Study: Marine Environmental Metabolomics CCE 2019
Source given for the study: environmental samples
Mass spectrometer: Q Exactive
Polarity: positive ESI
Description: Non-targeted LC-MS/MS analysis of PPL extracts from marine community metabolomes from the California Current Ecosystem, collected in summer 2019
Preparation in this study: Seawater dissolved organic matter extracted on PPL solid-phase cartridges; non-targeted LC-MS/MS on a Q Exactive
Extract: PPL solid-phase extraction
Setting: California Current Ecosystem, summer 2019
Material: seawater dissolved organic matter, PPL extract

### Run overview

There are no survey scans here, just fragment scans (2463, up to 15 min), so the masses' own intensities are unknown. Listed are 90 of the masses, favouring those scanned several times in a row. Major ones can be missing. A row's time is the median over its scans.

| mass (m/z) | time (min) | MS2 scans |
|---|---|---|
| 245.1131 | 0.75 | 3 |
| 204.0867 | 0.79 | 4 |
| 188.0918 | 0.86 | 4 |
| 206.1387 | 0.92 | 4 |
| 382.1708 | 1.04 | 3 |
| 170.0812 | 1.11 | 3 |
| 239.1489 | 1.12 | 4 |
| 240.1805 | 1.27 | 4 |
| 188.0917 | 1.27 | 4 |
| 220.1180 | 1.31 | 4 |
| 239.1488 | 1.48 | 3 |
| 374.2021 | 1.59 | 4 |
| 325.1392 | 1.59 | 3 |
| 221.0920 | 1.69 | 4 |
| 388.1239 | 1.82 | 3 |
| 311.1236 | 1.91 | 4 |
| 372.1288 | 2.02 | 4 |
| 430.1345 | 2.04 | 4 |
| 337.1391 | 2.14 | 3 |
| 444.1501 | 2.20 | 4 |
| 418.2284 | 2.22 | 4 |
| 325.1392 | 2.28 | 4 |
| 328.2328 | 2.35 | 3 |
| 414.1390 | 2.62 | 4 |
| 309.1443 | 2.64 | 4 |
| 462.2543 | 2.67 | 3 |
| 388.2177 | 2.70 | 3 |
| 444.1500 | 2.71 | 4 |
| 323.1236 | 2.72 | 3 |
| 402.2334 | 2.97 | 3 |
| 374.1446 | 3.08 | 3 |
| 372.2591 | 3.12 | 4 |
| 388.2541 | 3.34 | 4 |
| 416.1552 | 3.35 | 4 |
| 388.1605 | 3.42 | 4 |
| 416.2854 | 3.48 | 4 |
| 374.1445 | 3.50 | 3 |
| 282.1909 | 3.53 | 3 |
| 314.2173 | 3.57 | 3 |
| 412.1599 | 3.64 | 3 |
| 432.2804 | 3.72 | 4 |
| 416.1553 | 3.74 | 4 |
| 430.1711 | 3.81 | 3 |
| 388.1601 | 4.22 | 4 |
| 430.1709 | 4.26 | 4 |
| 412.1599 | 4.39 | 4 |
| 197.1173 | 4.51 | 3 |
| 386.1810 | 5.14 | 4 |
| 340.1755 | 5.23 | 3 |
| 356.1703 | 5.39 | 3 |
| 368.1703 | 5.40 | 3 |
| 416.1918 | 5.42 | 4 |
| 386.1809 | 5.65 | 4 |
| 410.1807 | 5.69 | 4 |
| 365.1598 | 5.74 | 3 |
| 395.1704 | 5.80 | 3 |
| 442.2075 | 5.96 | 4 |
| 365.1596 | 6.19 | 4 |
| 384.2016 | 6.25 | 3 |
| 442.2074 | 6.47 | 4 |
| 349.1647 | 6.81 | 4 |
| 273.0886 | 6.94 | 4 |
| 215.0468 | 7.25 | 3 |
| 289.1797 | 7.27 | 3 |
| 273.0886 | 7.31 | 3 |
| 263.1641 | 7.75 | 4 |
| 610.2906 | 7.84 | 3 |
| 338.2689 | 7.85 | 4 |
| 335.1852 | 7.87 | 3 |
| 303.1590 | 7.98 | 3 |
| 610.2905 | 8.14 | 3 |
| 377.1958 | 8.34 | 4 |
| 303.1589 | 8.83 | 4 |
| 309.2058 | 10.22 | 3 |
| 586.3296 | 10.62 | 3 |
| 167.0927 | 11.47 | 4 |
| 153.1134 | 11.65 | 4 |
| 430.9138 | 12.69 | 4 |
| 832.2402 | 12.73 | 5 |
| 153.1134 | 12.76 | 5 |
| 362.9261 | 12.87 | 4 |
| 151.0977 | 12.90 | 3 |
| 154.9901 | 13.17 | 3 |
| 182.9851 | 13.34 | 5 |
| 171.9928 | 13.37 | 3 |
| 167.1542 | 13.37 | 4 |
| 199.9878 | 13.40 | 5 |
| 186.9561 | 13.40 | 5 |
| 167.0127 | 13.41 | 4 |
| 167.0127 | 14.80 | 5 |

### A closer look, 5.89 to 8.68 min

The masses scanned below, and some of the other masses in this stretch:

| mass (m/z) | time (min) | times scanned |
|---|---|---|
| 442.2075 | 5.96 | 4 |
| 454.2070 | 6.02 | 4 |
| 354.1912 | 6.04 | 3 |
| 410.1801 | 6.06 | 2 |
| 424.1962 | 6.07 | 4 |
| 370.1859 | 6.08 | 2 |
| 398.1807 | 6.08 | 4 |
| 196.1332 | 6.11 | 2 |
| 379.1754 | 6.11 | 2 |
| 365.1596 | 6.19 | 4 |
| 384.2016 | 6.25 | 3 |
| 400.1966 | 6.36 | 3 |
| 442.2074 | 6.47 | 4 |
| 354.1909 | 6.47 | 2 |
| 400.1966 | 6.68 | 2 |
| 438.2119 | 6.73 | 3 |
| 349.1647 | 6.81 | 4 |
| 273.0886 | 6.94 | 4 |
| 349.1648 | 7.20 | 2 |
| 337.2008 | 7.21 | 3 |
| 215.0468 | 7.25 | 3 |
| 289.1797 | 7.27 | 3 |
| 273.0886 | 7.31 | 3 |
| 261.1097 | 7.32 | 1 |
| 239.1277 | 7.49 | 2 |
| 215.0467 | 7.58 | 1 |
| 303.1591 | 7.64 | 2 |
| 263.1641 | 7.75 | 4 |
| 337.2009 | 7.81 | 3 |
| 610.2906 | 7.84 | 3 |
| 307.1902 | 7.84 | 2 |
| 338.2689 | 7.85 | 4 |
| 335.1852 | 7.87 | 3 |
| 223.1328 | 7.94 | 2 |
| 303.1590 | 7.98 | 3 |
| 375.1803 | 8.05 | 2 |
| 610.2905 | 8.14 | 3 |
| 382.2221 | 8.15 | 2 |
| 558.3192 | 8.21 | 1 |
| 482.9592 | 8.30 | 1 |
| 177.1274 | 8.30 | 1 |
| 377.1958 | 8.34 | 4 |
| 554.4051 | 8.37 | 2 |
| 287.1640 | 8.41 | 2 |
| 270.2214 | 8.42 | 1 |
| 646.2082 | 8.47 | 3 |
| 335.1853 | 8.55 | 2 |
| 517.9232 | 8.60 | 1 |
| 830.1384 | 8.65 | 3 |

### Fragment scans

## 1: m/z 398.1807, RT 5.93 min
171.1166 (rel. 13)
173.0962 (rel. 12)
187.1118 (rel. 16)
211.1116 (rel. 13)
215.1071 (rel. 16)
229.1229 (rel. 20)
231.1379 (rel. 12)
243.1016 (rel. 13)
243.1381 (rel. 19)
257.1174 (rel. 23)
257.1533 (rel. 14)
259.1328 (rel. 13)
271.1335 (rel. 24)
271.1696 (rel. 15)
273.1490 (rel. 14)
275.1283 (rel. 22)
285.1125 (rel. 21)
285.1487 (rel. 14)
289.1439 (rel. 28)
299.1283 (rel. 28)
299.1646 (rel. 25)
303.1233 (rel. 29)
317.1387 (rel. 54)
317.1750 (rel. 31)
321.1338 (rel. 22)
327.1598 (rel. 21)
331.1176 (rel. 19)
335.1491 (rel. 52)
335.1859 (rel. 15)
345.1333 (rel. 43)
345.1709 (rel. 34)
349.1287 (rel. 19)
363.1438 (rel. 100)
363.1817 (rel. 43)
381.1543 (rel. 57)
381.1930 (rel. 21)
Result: Likely formula C19H24O8 ([M+NH4]+, ion C19H28NO8+). Estimated probability 0.99.
Peak formulas, by exact mass:
171.1166 C13H15+
173.0962 C12H13O+
187.1118 C13H15O+
211.1116 C15H15O+
215.1071 C14H15O2+
229.1229 C15H17O2+
231.1379 C15H19O2+
243.1381 C16H19O2+
257.1174 C16H17O3+
259.1328 C16H19O3+
271.1335 C17H19O3+
271.1696 C18H23O2+
273.1490 C17H21O3+
275.1283 C16H19O4+
285.1125 C17H17O4+
285.1487 C18H21O3+
289.1439 C17H21O4+
299.1283 C18H19O4+
303.1233 C17H19O5+
317.1387 C18H21O5+
321.1338 C17H21O6+ (loss of C2H7NO2)
331.1176 C18H19O6+
335.1491 C18H23O6+ (loss of CH5NO2)
345.1333 C19H21O6+ (loss of 2 H2O + NH3)
349.1287 C18H21O7+
363.1438 C19H23O7+ (loss of H2O + NH3)
381.1543 C19H25O8+ (loss of NH3)

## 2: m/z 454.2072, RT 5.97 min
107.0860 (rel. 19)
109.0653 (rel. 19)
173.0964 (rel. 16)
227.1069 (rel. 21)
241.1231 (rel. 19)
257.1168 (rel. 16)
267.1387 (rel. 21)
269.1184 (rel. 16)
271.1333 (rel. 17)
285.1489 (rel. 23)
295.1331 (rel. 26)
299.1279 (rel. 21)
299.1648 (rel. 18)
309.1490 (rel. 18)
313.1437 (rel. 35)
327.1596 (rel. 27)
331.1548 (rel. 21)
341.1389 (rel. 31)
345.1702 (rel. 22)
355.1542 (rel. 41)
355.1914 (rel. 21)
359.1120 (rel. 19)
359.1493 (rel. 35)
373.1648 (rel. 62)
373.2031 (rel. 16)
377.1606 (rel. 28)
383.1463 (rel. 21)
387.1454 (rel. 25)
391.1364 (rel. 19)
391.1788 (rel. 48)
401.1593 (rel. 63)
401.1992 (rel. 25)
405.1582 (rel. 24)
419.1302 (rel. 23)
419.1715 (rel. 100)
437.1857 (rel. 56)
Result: Likely formula C22H28O9 ([M+NH4]+, ion C22H32NO9+). Estimated probability 0.95. Likely class: Prenol lipids.
Peak formulas, by exact mass:
107.0860 C8H11+
109.0653 C7H9O+
173.0964 C12H13O+
227.1069 C15H15O2+
241.1231 C16H17O2+
271.1333 C17H19O3+
285.1489 C18H21O3+
295.1331 C19H19O3+
299.1648 C19H23O3+
309.1490 C20H21O3+
313.1437 C19H21O4+
327.1596 C20H23O4+
331.1548 C19H23O5+
341.1389 C20H21O5+
345.1702 C20H25O5+
355.1542 C21H23O5+
359.1493 C20H23O6+
373.1648 C21H25O6+
377.1606 C20H25O7+ (loss of C2H7NO2)
387.1454 C21H23O7+
401.1593 C22H25O7+ (loss of 2 H2O + NH3)
419.1715 C22H27O8+ (loss of H2O + NH3)

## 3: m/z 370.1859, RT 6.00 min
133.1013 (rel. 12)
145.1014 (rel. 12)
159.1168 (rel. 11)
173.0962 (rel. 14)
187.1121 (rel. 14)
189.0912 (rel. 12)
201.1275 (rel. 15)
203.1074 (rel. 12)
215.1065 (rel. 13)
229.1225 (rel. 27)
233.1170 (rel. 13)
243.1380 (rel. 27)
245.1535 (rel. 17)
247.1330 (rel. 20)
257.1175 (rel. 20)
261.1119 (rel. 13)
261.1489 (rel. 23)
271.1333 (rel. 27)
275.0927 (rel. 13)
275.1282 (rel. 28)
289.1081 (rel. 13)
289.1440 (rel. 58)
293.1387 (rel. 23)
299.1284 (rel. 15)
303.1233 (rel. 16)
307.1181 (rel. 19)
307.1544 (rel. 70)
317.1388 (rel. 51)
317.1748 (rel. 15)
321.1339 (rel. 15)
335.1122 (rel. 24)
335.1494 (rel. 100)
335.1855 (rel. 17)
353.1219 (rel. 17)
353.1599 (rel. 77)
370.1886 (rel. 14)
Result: Likely formula C18H24O7 ([M+NH4]+, ion C18H28NO7+). Estimated probability 0.96.
Peak formulas, by exact mass:
133.1013 C10H13+
145.1014 C11H13+
159.1168 C12H15+
173.0962 C12H13O+
187.1121 C13H15O+
189.0912 C12H13O2+
201.1275 C14H17O+
203.1074 C13H15O2+
229.1225 C15H17O2+
233.1170 C14H17O3+
243.1380 C16H19O2+
245.1535 C16H21O2+
247.1330 C15H19O3+
257.1175 C16H17O3+
261.1119 C15H17O4+
261.1489 C16H21O3+
271.1333 C17H19O3+
275.0927 C15H15O5+
275.1282 C16H19O4+
289.1081 C16H17O5+
289.1440 C17H21O4+
293.1387 C16H21O5+ (loss of C2H7NO2)
299.1284 C18H19O4+
303.1233 C17H19O5+
307.1181 C16H19O6+
307.1544 C17H23O5+ (loss of CH5NO2)
317.1388 C18H21O5+ (loss of 2 H2O + NH3)
321.1339 C17H21O6+
335.1494 C18H23O6+ (loss of H2O + NH3)
353.1599 C18H25O7+ (loss of NH3)
370.1886 precursor

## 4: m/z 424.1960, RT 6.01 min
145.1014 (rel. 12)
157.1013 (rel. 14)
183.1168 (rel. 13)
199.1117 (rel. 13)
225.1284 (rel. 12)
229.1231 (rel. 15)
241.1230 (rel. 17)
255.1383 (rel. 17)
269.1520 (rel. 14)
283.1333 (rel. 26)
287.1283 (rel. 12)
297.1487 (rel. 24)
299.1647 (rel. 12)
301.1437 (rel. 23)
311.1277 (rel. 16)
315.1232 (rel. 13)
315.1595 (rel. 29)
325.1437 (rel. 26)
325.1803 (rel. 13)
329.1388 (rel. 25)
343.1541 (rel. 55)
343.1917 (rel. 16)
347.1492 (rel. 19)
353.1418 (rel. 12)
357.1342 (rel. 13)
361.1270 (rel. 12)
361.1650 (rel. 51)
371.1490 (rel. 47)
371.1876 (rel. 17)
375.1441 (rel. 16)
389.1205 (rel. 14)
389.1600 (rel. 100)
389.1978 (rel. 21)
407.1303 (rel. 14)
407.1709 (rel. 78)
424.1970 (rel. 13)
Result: Likely formula C21H26O8 ([M+NH4]+, ion C21H30NO8+). Estimated probability 0.95.
Peak formulas, by exact mass:
145.1014 C11H13+
157.1013 C12H13+
183.1168 C14H15+
199.1117 C14H15O+
225.1284 C16H17O+
229.1231 C15H17O2+
241.1230 C16H17O2+
255.1383 C17H19O2+
283.1333 C18H19O3+
287.1283 C17H19O4+
297.1487 C19H21O3+
299.1647 C19H23O3+
301.1437 C18H21O4+
311.1277 C19H19O4+
315.1232 C18H19O5+
315.1595 C19H23O4+
325.1437 C20H21O4+
329.1388 C19H21O5+
343.1541 C20H23O5+
347.1492 C19H23O6+ (loss of C2H7NO2)
357.1342 C20H21O6+
361.1650 C20H25O6+ (loss of CH5NO2)
371.1490 C21H23O6+ (loss of 2 H2O + NH3)
375.1441 C20H23O7+
389.1600 C21H25O7+ (loss of H2O + NH3)
407.1709 C21H27O8+ (loss of NH3)
424.1970 precursor

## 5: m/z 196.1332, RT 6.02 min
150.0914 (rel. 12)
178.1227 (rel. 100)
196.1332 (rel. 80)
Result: Ion formula C11H18NO2+; adduct and structure open. Estimated probability 1.00.
Peak formulas, by exact mass:
150.0914 C9H12NO+ (loss of C2H6O)
178.1227 C11H16NO+ (loss of H2O)
196.1332 precursor

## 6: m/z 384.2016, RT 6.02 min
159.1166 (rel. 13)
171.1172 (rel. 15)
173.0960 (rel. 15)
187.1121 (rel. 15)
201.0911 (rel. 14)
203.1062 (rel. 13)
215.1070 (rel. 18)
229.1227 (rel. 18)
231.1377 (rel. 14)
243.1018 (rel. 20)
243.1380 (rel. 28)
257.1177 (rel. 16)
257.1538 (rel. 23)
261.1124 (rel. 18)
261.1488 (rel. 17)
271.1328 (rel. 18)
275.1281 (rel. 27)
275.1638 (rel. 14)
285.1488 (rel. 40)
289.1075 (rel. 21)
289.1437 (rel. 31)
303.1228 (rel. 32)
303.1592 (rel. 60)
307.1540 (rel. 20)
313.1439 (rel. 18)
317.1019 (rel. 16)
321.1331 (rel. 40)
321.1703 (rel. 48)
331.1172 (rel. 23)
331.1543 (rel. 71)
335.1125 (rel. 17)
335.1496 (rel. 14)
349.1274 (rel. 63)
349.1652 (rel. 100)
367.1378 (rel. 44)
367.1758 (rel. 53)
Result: Likely formula C19H26O7 ([M+NH4]+, ion C19H30NO7+). Estimated probability 0.99.
Peak formulas, by exact mass:
159.1166 C12H15+
171.1172 C13H15+
173.0960 C12H13O+
187.1121 C13H15O+
201.0911 C13H13O2+
231.1377 C15H19O2+
243.1380 C16H19O2+
257.1177 C16H17O3+
257.1538 C17H21O2+
261.1488 C16H21O3+
271.1328 C17H19O3+
275.1281 C16H19O4+
285.1488 C18H21O3+
289.1075 C16H17O5+
289.1437 C17H21O4+
303.1228 C17H19O5+
303.1592 C18H23O4+
307.1540 C17H23O5+ (loss of C2H7NO2)
313.1439 C19H21O4+
321.1331 C17H21O6+
321.1703 C18H25O5+ (loss of CH5NO2)
331.1543 C19H23O5+ (loss of 2 H2O + NH3)
335.1496 C18H23O6+
349.1652 C19H25O6+ (loss of H2O + NH3)
367.1758 C19H27O7+ (loss of NH3)

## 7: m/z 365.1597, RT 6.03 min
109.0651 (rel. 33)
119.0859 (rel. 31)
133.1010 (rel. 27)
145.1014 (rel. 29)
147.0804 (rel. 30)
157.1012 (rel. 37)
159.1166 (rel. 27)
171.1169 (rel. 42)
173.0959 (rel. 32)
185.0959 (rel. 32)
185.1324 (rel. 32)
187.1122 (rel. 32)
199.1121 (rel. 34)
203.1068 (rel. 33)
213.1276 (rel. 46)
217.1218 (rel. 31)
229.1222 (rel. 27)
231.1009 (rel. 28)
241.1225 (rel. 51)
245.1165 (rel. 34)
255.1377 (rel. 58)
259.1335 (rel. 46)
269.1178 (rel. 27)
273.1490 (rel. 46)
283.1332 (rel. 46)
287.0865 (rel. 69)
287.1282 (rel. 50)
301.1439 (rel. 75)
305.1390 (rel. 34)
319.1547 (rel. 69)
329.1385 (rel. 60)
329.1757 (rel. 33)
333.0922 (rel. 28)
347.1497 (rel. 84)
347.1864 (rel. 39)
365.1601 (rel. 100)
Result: Ion formula C19H25O7+; adduct and structure open. Estimated probability 1.00.
Peak formulas, by exact mass:
109.0651 C7H9O+
119.0859 C9H11+
133.1010 C10H13+
145.1014 C11H13+
147.0804 C10H11O+
157.1012 C12H13+
159.1166 C12H15+
171.1169 C13H15+
173.0959 C12H13O+
185.0959 C13H13O+
185.1324 C14H17+
187.1122 C13H15O+
199.1121 C14H15O+
203.1068 C13H15O2+
213.1276 C15H17O+
229.1222 C15H17O2+
241.1225 C16H17O2+
255.1377 C17H19O2+
259.1335 C16H19O3+
269.1178 C17H17O3+
273.1490 C17H21O3+ (loss of C2H4O4)
283.1332 C18H19O3+
287.1282 C17H19O4+ (loss of C2H6O3)
301.1439 C18H21O4+ (loss of CH2O2 + H2O)
305.1390 C17H21O5+ (loss of C2H4O2)
319.1547 C18H23O5+ (loss of CH2O2)
329.1385 C19H21O5+ (loss of 2 H2O)
347.1497 C19H23O6+ (loss of H2O)
365.1601 precursor

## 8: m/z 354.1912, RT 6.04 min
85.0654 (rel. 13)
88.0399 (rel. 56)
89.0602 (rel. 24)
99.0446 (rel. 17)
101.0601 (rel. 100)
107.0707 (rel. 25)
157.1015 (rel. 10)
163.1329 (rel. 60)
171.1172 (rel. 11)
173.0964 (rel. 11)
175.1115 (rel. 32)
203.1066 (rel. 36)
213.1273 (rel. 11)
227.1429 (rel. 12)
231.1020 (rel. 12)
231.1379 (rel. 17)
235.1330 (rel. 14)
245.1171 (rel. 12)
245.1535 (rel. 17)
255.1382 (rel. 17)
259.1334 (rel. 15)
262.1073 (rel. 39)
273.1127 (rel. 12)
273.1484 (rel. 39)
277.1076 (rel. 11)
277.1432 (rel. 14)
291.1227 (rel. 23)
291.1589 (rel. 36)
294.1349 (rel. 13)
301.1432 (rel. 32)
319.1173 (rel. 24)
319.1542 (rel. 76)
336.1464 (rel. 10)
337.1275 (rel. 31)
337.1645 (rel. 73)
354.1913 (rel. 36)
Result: Ion formula C18H28NO6+; adduct and structure open. Estimated probability 1.00.
Peak formulas, by exact mass:
85.0654 C5H9O+
89.0602 C4H9O2+
99.0446 C5H7O2+
101.0601 C5H9O2+
107.0707 C4H11O3+
157.1015 C12H13+
163.1329 C8H19O3+
171.1172 C13H15+
173.0964 C12H13O+
175.1115 C12H15O+
203.1066 C13H15O2+
213.1273 C15H17O+
227.1429 C16H19O+
231.1379 C15H19O2+
235.1330 C14H19O3+
245.1171 C15H17O3+
245.1535 C16H21O2+
255.1382 C17H19O2+
259.1334 C16H19O3+
273.1127 C16H17O4+
273.1484 C17H21O3+
277.1076 C15H17O5+
277.1432 C16H21O4+ (loss of C2H7NO2)
291.1227 C16H19O5+
291.1589 C17H23O4+ (loss of CH5NO2)
294.1349 C15H20NO5+ (loss of C3H8O)
319.1542 C18H23O5+ (loss of H2O + NH3)
337.1645 C18H25O6+ (loss of NH3)
354.1913 precursor

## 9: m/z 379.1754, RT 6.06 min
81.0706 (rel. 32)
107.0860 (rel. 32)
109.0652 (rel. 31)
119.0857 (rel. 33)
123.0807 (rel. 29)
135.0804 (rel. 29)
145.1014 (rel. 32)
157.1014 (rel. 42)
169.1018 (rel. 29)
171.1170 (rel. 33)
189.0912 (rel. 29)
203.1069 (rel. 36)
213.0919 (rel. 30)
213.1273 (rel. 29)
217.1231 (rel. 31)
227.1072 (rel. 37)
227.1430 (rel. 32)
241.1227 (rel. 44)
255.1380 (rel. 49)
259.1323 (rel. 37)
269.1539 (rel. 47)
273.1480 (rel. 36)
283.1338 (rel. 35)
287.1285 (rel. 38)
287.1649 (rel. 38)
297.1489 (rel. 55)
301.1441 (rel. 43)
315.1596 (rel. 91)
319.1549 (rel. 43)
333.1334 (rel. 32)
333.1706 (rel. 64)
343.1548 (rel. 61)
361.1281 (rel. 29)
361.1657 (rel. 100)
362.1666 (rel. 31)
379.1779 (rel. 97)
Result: Ion formula C20H27O7+; adduct and structure open. Estimated probability 1.00.
Peak formulas, by exact mass:
81.0706 C6H9+
107.0860 C8H11+
109.0652 C7H9O+
119.0857 C9H11+
123.0807 C8H11O+
135.0804 C9H11O+
145.1014 C11H13+
157.1014 C12H13+
169.1018 C13H13+
171.1170 C13H15+
189.0912 C12H13O2+
203.1069 C13H15O2+
213.0919 C14H13O2+
213.1273 C15H17O+
217.1231 C14H17O2+
227.1072 C15H15O2+
227.1430 C16H19O+
241.1227 C16H17O2+
255.1380 C17H19O2+
269.1539 C18H21O2+
283.1338 C18H19O3+
287.1285 C17H19O4+ (loss of C3H8O3)
287.1649 C18H23O3+ (loss of C2H4O4)
297.1489 C19H21O3+
301.1441 C18H21O4+ (loss of C2H6O3)
315.1596 C19H23O4+ (loss of CH2O2 + H2O)
319.1549 C18H23O5+ (loss of C2H4O2)
333.1334 C18H21O6+ (loss of C2H6O)
333.1706 C19H25O5+ (loss of CH2O2)
343.1548 C20H23O5+ (loss of 2 H2O)
361.1657 C20H25O6+ (loss of H2O)
379.1779 precursor

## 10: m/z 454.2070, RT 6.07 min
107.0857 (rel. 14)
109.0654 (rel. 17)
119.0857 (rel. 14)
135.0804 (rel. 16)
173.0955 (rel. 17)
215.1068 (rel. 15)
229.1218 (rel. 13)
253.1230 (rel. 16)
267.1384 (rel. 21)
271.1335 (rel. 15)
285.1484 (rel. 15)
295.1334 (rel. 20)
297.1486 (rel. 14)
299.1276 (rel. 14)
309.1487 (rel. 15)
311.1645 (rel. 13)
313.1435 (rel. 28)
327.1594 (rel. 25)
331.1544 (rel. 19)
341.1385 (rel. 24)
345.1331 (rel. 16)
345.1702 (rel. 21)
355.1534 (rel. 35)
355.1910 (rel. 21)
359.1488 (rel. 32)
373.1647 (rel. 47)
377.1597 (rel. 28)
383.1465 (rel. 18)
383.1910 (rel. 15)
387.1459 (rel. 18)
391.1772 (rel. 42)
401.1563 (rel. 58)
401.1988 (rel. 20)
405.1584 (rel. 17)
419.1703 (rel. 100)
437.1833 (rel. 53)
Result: Likely formula C22H28O9 ([M+NH4]+, ion C22H32NO9+). Estimated probability 0.93. Likely class: Prenol lipids.
Peak formulas, by exact mass:
107.0857 C8H11+
109.0654 C7H9O+
119.0857 C9H11+
135.0804 C9H11O+
215.1068 C14H15O2+
271.1335 C17H19O3+
285.1484 C18H21O3+
295.1334 C19H19O3+
297.1486 C19H21O3+
309.1487 C20H21O3+
311.1645 C20H23O3+
313.1435 C19H21O4+
327.1594 C20H23O4+
331.1544 C19H23O5+
341.1385 C20H21O5+
345.1331 C19H21O6+
345.1702 C20H25O5+
359.1488 C20H23O6+
373.1647 C21H25O6+
377.1597 C20H25O7+ (loss of C2H7NO2)
387.1459 C21H23O7+
391.1772 C21H27O7+ (loss of CH5NO2)
419.1703 C22H27O8+ (loss of H2O + NH3)

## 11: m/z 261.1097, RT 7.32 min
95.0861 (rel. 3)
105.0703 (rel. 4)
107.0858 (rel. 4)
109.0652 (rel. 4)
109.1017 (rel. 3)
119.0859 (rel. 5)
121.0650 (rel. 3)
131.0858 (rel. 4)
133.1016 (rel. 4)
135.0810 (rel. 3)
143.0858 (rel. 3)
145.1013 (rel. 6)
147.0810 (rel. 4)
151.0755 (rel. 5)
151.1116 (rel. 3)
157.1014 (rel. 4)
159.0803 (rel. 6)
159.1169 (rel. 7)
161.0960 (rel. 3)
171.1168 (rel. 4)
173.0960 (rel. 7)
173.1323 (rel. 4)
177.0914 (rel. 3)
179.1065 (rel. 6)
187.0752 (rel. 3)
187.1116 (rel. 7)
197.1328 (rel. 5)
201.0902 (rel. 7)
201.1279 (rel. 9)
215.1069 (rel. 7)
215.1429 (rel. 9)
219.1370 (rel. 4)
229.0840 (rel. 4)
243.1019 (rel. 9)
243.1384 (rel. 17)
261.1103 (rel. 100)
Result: Likely formula C13H18O4 ([M+Na]+, ion C13H18NaO4+). Estimated probability 0.88.
Peak formulas, by exact mass:
95.0861 C7H11+
105.0703 C8H9+
107.0858 C8H11+
109.0652 C7H9O+
109.1017 C8H13+
119.0859 C9H11+
121.0650 C8H9O+
131.0858 C10H11+
133.1016 C10H13+
135.0810 C9H11O+
143.0858 C11H11+
145.1013 C11H13+
147.0810 C10H11O+
151.0755 C9H11O2+
151.1116 C10H15O+
157.1014 C12H13+
159.0803 C11H11O+
159.1169 C12H15+
161.0960 C11H13O+
173.0960 C12H13O+
177.0914 C11H13O2+ (loss of C2H5NaO2)
179.1065 C11H15O2+ (loss of C2H3NaO2)
187.0752 C12H11O2+
187.1116 C13H15O+
229.0840 C12H14NaO3+ (loss of CH4O)
261.1103 precursor

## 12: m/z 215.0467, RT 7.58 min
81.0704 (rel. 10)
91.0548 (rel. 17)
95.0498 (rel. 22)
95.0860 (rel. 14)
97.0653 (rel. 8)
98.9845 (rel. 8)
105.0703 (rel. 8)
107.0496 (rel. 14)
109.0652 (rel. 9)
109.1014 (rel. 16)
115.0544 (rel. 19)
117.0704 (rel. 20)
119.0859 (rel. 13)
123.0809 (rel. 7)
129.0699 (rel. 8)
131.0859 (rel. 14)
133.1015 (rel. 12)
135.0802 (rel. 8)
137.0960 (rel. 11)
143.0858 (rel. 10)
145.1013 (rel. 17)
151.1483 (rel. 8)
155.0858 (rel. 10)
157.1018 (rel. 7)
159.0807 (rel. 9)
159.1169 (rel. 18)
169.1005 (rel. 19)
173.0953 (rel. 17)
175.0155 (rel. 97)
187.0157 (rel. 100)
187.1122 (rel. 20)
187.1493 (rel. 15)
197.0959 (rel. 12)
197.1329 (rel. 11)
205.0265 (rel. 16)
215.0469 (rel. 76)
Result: Likely formula C9H11O4P ([M+H]+, ion C9H12O4P+). Estimated probability 0.86.
Peak formulas, by exact mass:
81.0704 C6H9+
91.0548 C7H7+
95.0498 C6H7O+
95.0860 C7H11+
97.0653 C6H9O+
98.9845 H4O4P+
105.0703 C8H9+
107.0496 C7H7O+
109.0652 C7H9O+
115.0544 C9H7+
117.0704 C9H9+ (loss of H3PO4)
119.0859 C9H11+ (loss of HO4P)
123.0809 C8H11O+ (loss of CHO3P)
135.0802 C9H11O+ (loss of HPO3)
175.0155 C6H8O4P+ (loss of C3H4)
187.0157 C7H8O4P+ (loss of C2H4)
215.0469 precursor

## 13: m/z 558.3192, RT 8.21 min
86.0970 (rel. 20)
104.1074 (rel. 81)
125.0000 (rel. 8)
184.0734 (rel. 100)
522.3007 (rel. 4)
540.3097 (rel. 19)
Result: Tentatively the lipid LPC 20:5;O (C28H48NO8P, [M+H]+). Estimated probability 0.65.
Peak formulas, by exact mass:
86.0970 C5H12N+
104.1074 C5H14NO+
125.0000 C2H6O4P+
184.0734 C5H15NO4P+
522.3007 C28H45NO6P+ (loss of 2 H2O)
540.3097 C28H47NO7P+ (loss of H2O)

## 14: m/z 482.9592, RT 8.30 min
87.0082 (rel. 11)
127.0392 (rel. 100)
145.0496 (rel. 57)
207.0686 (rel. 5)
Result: Low-mass fragments fit 145.0496 C6H9O4+, 127.0392 C6H7O3+, 87.0082 C3H3O3+.

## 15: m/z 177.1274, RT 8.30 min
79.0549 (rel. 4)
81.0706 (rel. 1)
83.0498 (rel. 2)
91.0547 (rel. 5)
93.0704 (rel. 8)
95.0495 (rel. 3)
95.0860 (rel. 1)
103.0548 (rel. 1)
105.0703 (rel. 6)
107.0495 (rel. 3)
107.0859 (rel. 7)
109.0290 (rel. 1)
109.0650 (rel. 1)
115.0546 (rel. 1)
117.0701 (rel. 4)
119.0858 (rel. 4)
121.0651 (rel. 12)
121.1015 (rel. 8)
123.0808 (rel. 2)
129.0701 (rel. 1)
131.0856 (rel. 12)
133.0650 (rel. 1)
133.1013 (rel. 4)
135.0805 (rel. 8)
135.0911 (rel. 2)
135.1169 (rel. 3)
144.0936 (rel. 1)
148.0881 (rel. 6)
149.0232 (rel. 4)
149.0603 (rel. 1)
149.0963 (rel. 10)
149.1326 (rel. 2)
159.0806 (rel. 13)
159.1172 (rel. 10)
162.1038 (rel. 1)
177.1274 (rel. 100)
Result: Ion formula C12H17O+; adduct and structure open. Estimated probability 1.00.
Peak formulas, by exact mass:
79.0549 C6H7+ (loss of C6H10O)
81.0706 C6H9+ (loss of C6H8O)
83.0498 C5H7O+ (loss of C7H10)
91.0547 C7H7+ (loss of C5H10O)
93.0704 C7H9+ (loss of C5H8O)
95.0495 C6H7O+ (loss of C6H10)
95.0860 C7H11+ (loss of C5H6O)
103.0548 C8H7+ (loss of C4H10O)
105.0703 C8H9+ (loss of C4H8O)
107.0495 C7H7O+ (loss of C5H10)
107.0859 C8H11+ (loss of C4H6O)
109.0650 C7H9O+ (loss of C5H8)
115.0546 C9H7+
117.0701 C9H9+ (loss of C3H8O)
119.0858 C9H11+ (loss of C3H6O)
121.0651 C8H9O+ (loss of C4H8)
121.1015 C9H13+ (loss of C3H4O)
123.0808 C8H11O+ (loss of C4H6)
129.0701 C10H9+
131.0856 C10H11+ (loss of C2H6O)
133.0650 C9H9O+ (loss of C3H8)
133.1013 C10H13+ (loss of C2H4O)
135.0805 C9H11O+ (loss of C3H6)
135.1169 C10H15+ (loss of C2H2O)
148.0881 C10H12O+•
149.0963 C10H13O+ (loss of C2H4)
149.1326 C11H17+ (loss of CO)
159.1172 C12H15+ (loss of H2O)
177.1274 precursor

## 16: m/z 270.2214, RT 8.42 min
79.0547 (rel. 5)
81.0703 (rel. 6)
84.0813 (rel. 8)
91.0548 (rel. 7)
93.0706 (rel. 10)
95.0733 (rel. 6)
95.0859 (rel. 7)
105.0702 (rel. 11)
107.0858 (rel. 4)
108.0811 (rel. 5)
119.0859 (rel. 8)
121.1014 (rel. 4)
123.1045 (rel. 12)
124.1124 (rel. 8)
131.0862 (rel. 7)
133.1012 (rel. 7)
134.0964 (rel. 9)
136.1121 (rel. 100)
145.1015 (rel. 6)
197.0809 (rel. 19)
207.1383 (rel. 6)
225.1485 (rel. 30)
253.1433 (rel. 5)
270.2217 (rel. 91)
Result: Likely formula C19H27N ([M+H]+, ion C19H28N+). Estimated probability 0.77.
Peak formulas, by exact mass:
79.0547 C6H7+
81.0703 C6H9+
84.0813 C5H10N+
91.0548 C7H7+
93.0706 C7H9+
95.0859 C7H11+
105.0702 C8H9+
107.0858 C8H11+
108.0811 C7H10N+
119.0859 C9H11+
121.1014 C9H13+
124.1124 C8H14N+
131.0862 C10H11+
133.1012 C10H13+
134.0964 C9H12N+
136.1121 C9H14N+
145.1015 C11H13+
270.2217 precursor

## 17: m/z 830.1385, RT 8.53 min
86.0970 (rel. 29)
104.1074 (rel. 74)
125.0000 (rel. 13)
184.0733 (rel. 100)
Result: Low-mass fragments fit 104.1074 C5H14NO+, 86.0970 C5H12N+. Often a marker: 104.1074 (choline); isomers are possible.

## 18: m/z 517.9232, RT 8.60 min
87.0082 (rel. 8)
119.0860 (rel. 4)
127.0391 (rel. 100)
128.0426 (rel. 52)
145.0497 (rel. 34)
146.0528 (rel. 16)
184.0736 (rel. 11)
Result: Low-mass fragments fit 145.0497 C6H9O4+, 127.0391 C6H7O3+, 87.0082 C3H3O3+.

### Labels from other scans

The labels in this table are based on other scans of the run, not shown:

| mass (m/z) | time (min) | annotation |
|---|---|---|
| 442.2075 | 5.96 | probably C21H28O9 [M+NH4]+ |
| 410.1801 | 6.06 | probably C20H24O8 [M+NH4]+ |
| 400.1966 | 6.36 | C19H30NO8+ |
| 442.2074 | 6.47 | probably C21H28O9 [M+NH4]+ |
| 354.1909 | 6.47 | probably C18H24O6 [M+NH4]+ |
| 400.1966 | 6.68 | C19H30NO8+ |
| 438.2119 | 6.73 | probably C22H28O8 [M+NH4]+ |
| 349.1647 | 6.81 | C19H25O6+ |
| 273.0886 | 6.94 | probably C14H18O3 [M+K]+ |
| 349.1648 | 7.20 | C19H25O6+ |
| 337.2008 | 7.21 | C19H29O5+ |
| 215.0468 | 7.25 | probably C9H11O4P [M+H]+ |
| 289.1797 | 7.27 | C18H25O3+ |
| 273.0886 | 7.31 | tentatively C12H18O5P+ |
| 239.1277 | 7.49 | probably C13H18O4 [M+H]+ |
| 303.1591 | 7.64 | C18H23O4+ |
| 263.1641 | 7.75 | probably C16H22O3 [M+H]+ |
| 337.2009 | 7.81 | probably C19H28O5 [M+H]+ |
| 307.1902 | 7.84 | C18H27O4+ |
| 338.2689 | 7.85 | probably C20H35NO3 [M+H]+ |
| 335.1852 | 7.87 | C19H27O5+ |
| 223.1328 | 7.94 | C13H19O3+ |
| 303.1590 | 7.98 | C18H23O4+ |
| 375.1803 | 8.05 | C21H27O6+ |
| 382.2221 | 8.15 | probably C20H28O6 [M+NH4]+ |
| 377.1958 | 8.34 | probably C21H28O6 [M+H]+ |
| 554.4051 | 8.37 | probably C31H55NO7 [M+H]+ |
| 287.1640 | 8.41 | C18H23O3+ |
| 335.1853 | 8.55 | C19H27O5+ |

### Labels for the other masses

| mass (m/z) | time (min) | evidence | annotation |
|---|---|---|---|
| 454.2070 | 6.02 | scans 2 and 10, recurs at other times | probably C22H28O9 [M+NH4]+ (perhaps background, or a peak's tail) |
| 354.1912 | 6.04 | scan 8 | C18H28NO6+ |
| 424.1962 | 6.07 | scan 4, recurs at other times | probably C21H26O8 [M+NH4]+ (perhaps background, or a peak's tail) |
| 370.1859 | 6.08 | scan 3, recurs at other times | probably C18H24O7 [M+NH4]+ (perhaps background, or a peak's tail) |
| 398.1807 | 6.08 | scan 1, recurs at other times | probably C19H24O8 [M+NH4]+ (perhaps background, or a peak's tail) |
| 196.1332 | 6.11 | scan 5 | C11H18NO2+ |
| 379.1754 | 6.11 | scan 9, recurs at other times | C20H27O7+ (perhaps background, or a peak's tail) |
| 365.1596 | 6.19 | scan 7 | C19H25O7+ |
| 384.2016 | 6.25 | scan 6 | probably C19H26O7 [M+NH4]+ |
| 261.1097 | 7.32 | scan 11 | probably C13H18O4 [M+Na]+ |
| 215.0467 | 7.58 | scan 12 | probably C9H11O4P [M+H]+ |
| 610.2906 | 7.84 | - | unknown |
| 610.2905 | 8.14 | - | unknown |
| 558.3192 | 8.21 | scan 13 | tentatively LPC 20:5;O, C28H48NO8P [M+H]+ |
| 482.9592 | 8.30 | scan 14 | unknown |
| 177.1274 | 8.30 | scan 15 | C12H17O+ |
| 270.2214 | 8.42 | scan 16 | probably C19H27N [M+H]+ |
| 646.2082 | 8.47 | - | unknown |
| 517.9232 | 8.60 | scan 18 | unknown |
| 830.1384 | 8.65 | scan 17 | unknown |